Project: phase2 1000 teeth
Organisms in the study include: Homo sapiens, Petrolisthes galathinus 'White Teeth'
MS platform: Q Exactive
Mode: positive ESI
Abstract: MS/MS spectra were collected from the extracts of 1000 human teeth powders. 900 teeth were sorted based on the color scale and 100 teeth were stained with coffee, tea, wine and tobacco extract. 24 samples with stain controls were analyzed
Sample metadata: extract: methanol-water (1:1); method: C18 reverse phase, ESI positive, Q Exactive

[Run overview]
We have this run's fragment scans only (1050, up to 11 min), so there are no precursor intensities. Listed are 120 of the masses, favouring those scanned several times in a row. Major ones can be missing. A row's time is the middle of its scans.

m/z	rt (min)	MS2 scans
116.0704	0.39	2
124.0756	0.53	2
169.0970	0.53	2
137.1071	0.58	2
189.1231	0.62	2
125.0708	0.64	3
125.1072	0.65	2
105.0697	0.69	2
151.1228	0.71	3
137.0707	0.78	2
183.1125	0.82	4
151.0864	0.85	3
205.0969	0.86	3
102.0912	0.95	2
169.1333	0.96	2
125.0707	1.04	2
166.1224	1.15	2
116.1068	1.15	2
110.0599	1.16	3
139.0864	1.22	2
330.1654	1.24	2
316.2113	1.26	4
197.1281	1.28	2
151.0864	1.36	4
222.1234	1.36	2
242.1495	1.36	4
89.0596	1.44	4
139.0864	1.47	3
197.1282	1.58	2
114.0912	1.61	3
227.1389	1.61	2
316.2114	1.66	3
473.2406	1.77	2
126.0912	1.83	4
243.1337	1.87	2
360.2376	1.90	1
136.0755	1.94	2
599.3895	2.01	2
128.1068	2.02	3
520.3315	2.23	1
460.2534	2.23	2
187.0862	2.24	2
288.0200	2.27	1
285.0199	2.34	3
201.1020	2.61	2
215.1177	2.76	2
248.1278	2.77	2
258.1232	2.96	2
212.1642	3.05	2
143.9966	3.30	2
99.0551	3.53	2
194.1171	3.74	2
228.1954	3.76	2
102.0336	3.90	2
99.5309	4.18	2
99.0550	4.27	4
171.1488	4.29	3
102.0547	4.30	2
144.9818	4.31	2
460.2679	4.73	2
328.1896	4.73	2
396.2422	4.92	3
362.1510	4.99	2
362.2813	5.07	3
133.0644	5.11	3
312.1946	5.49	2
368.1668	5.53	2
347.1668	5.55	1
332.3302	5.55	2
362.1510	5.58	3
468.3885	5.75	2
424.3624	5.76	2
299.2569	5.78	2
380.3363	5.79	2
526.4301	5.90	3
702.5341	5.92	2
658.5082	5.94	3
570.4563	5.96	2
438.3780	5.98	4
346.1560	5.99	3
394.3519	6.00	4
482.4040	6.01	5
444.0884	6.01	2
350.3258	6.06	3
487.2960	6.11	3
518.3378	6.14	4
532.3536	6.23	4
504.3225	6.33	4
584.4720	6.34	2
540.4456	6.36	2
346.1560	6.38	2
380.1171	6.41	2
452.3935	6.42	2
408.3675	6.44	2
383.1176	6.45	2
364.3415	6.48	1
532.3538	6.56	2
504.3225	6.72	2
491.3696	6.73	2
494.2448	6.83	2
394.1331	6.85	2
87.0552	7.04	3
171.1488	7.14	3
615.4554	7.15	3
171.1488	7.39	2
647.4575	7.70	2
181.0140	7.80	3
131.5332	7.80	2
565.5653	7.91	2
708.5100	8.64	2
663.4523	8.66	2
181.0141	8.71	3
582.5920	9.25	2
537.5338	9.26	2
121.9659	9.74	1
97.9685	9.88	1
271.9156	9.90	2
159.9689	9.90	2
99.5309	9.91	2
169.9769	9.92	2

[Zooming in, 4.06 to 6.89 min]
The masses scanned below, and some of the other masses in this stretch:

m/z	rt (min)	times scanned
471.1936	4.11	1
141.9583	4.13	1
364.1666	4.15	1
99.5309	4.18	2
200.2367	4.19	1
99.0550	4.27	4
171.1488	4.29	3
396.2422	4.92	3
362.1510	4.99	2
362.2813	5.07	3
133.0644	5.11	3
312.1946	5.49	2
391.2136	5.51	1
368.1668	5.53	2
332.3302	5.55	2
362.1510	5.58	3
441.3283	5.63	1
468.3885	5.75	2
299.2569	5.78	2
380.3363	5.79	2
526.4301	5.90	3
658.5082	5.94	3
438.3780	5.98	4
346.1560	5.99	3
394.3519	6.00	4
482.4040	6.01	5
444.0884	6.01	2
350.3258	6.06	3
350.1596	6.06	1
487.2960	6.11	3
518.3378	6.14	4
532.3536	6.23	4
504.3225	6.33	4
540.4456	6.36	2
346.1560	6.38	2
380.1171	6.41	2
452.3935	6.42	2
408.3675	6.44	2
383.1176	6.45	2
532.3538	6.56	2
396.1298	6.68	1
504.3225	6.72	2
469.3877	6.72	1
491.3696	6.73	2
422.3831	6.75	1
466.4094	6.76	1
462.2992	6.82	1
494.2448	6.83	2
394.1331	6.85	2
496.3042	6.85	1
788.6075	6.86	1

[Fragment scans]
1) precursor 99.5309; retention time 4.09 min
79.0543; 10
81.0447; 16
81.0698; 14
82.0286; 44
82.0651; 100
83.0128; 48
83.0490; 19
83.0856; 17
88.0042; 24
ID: Unknown.

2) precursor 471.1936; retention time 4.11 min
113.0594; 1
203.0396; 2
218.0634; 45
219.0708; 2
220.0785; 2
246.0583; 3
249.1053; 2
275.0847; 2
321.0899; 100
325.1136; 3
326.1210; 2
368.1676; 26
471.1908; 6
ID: Ion C25H31N2O5S+, likely [M+H]+ of C25H30N2O5S; structure open. Class: Carboxylic acids and derivatives.
Peak assignments: 218.0634 C12H12NOS+; 321.0899 C15H17N2O4S+; 368.1676 C22H26NO2S+; 471.1908 C25H31N2O5S+ precursor

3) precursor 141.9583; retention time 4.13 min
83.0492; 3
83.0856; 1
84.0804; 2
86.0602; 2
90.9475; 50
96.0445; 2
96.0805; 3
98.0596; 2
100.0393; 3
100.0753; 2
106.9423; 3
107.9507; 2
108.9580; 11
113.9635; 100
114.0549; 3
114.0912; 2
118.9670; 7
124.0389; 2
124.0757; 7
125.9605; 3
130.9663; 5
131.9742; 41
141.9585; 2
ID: Probably not a sample metabolite as such: iron adduct ion, FeC3H4NO2+.

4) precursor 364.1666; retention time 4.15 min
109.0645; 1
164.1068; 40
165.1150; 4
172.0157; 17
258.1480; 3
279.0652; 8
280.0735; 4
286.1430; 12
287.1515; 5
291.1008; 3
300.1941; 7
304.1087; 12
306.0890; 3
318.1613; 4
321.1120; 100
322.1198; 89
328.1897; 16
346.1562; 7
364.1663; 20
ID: Ion C20H27ClNO3+, likely [M+H]+ of C20H26ClNO3; structure open.
Peak assignments: 164.1068 C10H14NO+; 172.0157 C7H7ClNO2+; 286.1430 C17H20NO3+ (loss of C3H7Cl); 300.1941 C19H26NO2+ (loss of CHClO); 304.1087 C17H19ClNO2+ (loss of C3H8O); 318.1613 C19H25ClNO+ (loss of CH2O2); 321.1120 C17H20ClNO3+•; 322.1198 C17H21ClNO3+ (loss of C3H6); 328.1897 C20H26NO3+ (loss of HCl); 346.1562 C20H25ClNO2+ (loss of H2O); 364.1663 C20H27ClNO3+ precursor

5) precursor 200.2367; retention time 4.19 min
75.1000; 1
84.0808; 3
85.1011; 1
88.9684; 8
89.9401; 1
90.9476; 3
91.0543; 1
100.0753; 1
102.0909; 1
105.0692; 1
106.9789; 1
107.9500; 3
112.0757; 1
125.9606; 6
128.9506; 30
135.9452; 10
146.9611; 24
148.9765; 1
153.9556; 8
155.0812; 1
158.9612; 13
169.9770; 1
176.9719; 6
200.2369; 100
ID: Tentative composition C13H30N+. The call may need more than this one scan.

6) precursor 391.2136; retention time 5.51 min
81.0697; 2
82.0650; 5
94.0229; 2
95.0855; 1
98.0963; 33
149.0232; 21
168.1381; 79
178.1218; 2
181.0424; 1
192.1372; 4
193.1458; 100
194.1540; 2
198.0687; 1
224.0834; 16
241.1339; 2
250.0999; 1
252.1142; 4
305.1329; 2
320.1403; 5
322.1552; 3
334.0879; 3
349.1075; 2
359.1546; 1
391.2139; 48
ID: Small ions: 168.1381 C10H18NO+, 98.0963 C6H12N+, 82.0650 C5H8N+. Ranked ion formulas (unconfirmed): C21H32N2O3P+ 0.31.

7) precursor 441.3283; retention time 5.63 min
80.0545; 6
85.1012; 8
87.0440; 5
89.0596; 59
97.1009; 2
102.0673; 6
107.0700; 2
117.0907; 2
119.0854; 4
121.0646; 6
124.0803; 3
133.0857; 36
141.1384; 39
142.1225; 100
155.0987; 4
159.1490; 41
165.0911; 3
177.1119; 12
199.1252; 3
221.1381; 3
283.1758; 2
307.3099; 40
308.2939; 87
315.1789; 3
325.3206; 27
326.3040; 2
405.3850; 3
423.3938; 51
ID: Small ions: 159.1490 C8H19N2O+, 142.1225 C8H16NO+, 141.1384 C8H17N2+, 133.0857 C6H13O3+, 121.0646 C8H9O+, 89.0596 C4H9O2+, 87.0440 C4H7O2+, 85.1012 C6H13+. Possible markers: 133.0857 (polyethylene glycol unit), 89.0596 (polyethylene glycol unit).

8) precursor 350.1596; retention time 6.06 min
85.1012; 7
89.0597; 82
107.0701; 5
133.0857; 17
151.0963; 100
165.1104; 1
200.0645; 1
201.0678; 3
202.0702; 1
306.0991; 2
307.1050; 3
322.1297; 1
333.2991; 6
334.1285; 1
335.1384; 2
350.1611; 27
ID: Ranked ion formulas (unconfirmed): C18H24NO6+ 0.76. Assuming C18H24NO6+: peaks explained: 151.0963 C6H15O4+, 133.0857 C6H13O3+, 107.0701 C4H11O3+, 89.0597 C4H9O2+, 85.1012 C6H13+.

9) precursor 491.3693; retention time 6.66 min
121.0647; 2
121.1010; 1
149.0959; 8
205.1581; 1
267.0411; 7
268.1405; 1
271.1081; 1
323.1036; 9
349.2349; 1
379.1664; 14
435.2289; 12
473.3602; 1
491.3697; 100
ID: Tentative composition C28H52NaO5+. A better scan would help confirm this.

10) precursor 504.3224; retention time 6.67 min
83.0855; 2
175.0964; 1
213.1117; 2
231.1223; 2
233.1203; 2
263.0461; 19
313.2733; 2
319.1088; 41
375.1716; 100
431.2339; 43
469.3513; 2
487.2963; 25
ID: [M+NH4]+ of C29H43O4P; best candidate, uncertain: CC(C)(C)c1cc2c(c(C(C)(C)C)c1)OP(=O)(O)Oc1c(cc(C(C)(C)C)cc1C(C)(C)C)C2.
Peak assignments: 263.0461 C13H12O4P+; 319.1088 C17H20O4P+; 375.1716 C21H28O4P+; 431.2339 C25H36O4P+ (loss of C4H11N); 487.2963 C29H44O4P+ (loss of NH3)
Structure candidates for C29H43O4P [M+NH4]+, most likely first: CC(C)(C)c1cc2c(c(C(C)(C)C)c1)OP(=O)(O)Oc1c(cc(C(C)(C)C)cc1C(C)(C)C)C2, p=0.63; something else, p=0.37

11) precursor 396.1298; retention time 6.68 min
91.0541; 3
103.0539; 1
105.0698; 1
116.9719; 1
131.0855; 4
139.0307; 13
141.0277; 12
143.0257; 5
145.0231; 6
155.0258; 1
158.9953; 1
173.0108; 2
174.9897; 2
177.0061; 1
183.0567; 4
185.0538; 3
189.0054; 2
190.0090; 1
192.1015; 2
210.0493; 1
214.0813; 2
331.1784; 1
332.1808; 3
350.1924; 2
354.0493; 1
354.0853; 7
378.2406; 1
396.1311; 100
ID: Small ions: 131.0855 C10H11+, 105.0698 C8H9+, 103.0539 C8H7+, 91.0541 C7H7+. Possible markers: 91.0541 (benzyl or tropylium).

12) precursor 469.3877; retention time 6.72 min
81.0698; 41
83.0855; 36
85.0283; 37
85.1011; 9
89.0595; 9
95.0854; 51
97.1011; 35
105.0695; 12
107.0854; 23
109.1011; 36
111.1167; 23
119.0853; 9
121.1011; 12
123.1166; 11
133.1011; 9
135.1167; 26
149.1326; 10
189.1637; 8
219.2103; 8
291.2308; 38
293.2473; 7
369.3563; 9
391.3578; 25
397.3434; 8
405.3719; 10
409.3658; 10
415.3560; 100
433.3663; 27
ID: Tentative composition C28H53O5+. A better scan would help confirm this.
Peak assignments: 81.0698 C6H9+; 83.0855 C6H11+; 85.0283 C4H5O2+; 85.1011 C6H13+; 95.0854 C7H11+; 97.1011 C7H13+; 105.0695 C8H9+; 107.0854 C8H11+; 109.1011 C8H13+; 111.1167 C8H15+; 119.0853 C9H11+; 121.1011 C9H13+; 123.1166 C9H15+; 133.1011 C10H13+; 135.1167 C10H15+; 149.1326 C11H17+; 189.1637 C14H21+; 219.2103 C16H27+; 293.2473 C19H33O2+; 391.3578 C26H47O2+ (loss of C2H6O3); 405.3719 C27H49O2+ (loss of CH2O2 + H2O); 409.3658 C26H49O3+ (loss of C2H4O2); 415.3560 C28H47O2+ (loss of 3 H2O); 433.3663 C28H49O3+ (loss of 2 H2O)

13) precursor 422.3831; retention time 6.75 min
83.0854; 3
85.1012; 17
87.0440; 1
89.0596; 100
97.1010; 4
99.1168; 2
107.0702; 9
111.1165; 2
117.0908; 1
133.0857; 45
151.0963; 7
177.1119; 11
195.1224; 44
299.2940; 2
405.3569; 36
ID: [M+NH4]+ of C23H48O5; a weak lead is 2-[2-[2-(2-pentadecoxyethoxy)ethoxy]ethoxy]ethanol, CCCCCCCCCCCCCCCOCCOCCOCCOCCO or something close to it. Class: Organooxygen compounds.
Peak assignments: 85.1012 C6H13+; 97.1010 C7H13+; 107.0702 C4H11O3+; 151.0963 C6H15O4+; 195.1224 C8H19O5+; 405.3569 C23H49O5+ (loss of NH3)

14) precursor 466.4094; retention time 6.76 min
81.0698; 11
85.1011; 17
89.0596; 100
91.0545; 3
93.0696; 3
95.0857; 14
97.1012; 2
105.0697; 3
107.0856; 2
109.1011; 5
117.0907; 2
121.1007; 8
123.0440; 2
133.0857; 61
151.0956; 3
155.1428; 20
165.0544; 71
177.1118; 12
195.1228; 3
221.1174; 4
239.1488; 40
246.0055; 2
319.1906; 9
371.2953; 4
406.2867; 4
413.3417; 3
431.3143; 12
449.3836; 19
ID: [M+NH4]+ of C25H52O6; a weak lead is CCCCCCCCCCCCCCCOCCOCCOCCOCCOCCO or something close to it. Class: Organooxygen compounds.
Peak assignments: 81.0698 C6H9+; 85.1011 C6H13+; 95.0857 C7H11+; 109.1011 C8H13+; 121.1007 C9H13+; 155.1428 C10H19O+; 239.1488 C10H23O6+; 449.3836 C25H53O6+ (loss of NH3)
Structure candidates for C25H52O6 [M+NH4]+, most likely first: CCCCCCCCCCCCCCCOCCOCCOCCOCCOCCO, p=0.34; something else, p=0.66

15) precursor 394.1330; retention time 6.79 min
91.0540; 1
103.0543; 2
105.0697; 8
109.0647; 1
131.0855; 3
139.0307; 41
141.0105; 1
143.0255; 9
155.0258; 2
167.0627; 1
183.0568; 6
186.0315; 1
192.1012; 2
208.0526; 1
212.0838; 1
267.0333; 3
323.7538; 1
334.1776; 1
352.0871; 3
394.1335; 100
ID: Small ions: 131.0855 C10H11+, 105.0697 C8H9+. Ranked ion formulas (unconfirmed): C21H26Cl2NO2+ 0.39.

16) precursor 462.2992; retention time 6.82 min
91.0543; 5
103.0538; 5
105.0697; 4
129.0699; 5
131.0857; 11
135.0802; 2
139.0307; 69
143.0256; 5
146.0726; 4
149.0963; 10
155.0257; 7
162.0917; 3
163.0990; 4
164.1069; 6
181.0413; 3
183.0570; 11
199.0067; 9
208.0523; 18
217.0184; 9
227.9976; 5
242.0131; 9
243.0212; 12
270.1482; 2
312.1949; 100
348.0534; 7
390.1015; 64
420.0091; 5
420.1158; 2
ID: Small ions: 164.1069 C10H14NO+, 149.0963 C10H13O+, 131.0857 C10H11+, 129.0699 C10H9+.

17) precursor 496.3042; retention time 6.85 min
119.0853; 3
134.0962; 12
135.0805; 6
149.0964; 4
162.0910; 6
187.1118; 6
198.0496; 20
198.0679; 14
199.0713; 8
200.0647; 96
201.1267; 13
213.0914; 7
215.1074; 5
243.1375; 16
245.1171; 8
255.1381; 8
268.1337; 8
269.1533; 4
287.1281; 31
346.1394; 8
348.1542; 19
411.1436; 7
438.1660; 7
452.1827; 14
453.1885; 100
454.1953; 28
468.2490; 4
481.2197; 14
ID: Tentative composition C30H42NO5+. Another ion of the same compound would help confirm this.

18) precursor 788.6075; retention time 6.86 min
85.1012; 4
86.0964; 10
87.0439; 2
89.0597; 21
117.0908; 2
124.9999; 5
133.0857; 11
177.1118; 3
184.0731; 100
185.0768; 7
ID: Small ions: 133.0857 C6H13O3+, 89.0597 C4H9O2+, 86.0964 C5H12N+. Possible markers: 89.0597 (polyethylene glycol unit).

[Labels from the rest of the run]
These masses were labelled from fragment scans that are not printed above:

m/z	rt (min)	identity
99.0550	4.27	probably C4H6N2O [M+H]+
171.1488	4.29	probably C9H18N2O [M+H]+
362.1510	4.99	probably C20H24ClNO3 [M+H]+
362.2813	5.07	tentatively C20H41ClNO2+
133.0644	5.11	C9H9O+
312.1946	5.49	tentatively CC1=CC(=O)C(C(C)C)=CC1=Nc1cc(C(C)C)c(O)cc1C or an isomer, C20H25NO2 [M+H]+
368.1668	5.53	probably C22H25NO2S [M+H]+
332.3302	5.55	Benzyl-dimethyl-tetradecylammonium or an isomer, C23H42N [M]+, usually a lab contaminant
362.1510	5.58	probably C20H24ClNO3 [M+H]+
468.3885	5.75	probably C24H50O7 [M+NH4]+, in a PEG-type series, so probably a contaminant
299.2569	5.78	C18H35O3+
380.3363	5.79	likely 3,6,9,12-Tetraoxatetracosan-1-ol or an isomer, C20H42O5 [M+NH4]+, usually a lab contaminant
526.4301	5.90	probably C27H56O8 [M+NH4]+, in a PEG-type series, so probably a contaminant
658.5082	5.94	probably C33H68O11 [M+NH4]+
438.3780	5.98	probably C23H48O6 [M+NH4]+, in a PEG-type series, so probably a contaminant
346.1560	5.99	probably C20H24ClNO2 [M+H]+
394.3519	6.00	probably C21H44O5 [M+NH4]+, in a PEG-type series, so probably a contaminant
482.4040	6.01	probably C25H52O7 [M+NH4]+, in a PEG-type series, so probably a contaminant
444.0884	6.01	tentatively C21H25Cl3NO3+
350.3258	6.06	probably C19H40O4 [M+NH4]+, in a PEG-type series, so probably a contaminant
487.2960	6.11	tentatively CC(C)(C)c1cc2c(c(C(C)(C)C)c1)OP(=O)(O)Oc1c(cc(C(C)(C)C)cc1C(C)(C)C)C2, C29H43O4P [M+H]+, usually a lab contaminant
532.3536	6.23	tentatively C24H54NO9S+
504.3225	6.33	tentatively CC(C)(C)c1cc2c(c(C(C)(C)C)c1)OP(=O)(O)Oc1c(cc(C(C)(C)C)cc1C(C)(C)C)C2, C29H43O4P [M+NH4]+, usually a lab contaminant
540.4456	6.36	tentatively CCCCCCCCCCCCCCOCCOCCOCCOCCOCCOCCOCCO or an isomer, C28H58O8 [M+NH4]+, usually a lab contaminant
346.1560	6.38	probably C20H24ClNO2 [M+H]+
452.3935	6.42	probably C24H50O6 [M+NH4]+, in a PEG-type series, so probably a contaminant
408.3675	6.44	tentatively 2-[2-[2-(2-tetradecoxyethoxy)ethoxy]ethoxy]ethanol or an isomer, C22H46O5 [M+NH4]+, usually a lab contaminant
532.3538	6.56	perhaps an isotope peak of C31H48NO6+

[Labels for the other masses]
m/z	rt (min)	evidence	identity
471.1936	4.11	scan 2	probably C25H30N2O5S [M+H]+
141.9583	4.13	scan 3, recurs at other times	probably an iron adduct ion (perhaps background, or a peak's tail)
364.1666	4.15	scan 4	probably C20H26ClNO3 [M+H]+
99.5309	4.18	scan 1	unknown
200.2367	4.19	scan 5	tentatively C13H30N+
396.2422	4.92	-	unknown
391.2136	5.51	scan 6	unknown
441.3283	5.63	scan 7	unknown
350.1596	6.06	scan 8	unknown
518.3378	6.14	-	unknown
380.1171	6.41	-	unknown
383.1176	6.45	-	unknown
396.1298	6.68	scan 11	unknown
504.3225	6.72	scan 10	tentatively CC(C)(C)c1cc2c(c(C(C)(C)C)c1)OP(=O)(O)Oc1c(cc(C(C)(C)C)cc1C(C)(C)C)C2, C29H43O4P [M+NH4]+, usually a lab contaminant
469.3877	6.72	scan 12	tentatively C28H53O5+
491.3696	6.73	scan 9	tentatively C28H52NaO5+
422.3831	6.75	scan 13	tentatively 2-[2-[2-(2-pentadecoxyethoxy)ethoxy]ethoxy]ethanol or an isomer, C23H48O5 [M+NH4]+, usually a lab contaminant
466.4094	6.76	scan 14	tentatively CCCCCCCCCCCCCCCOCCOCCOCCOCCOCCO or an isomer, C25H52O6 [M+NH4]+, usually a lab contaminant
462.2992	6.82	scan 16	unknown
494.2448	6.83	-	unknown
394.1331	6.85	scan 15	unknown
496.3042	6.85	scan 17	tentatively C30H42NO5+
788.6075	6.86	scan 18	unknown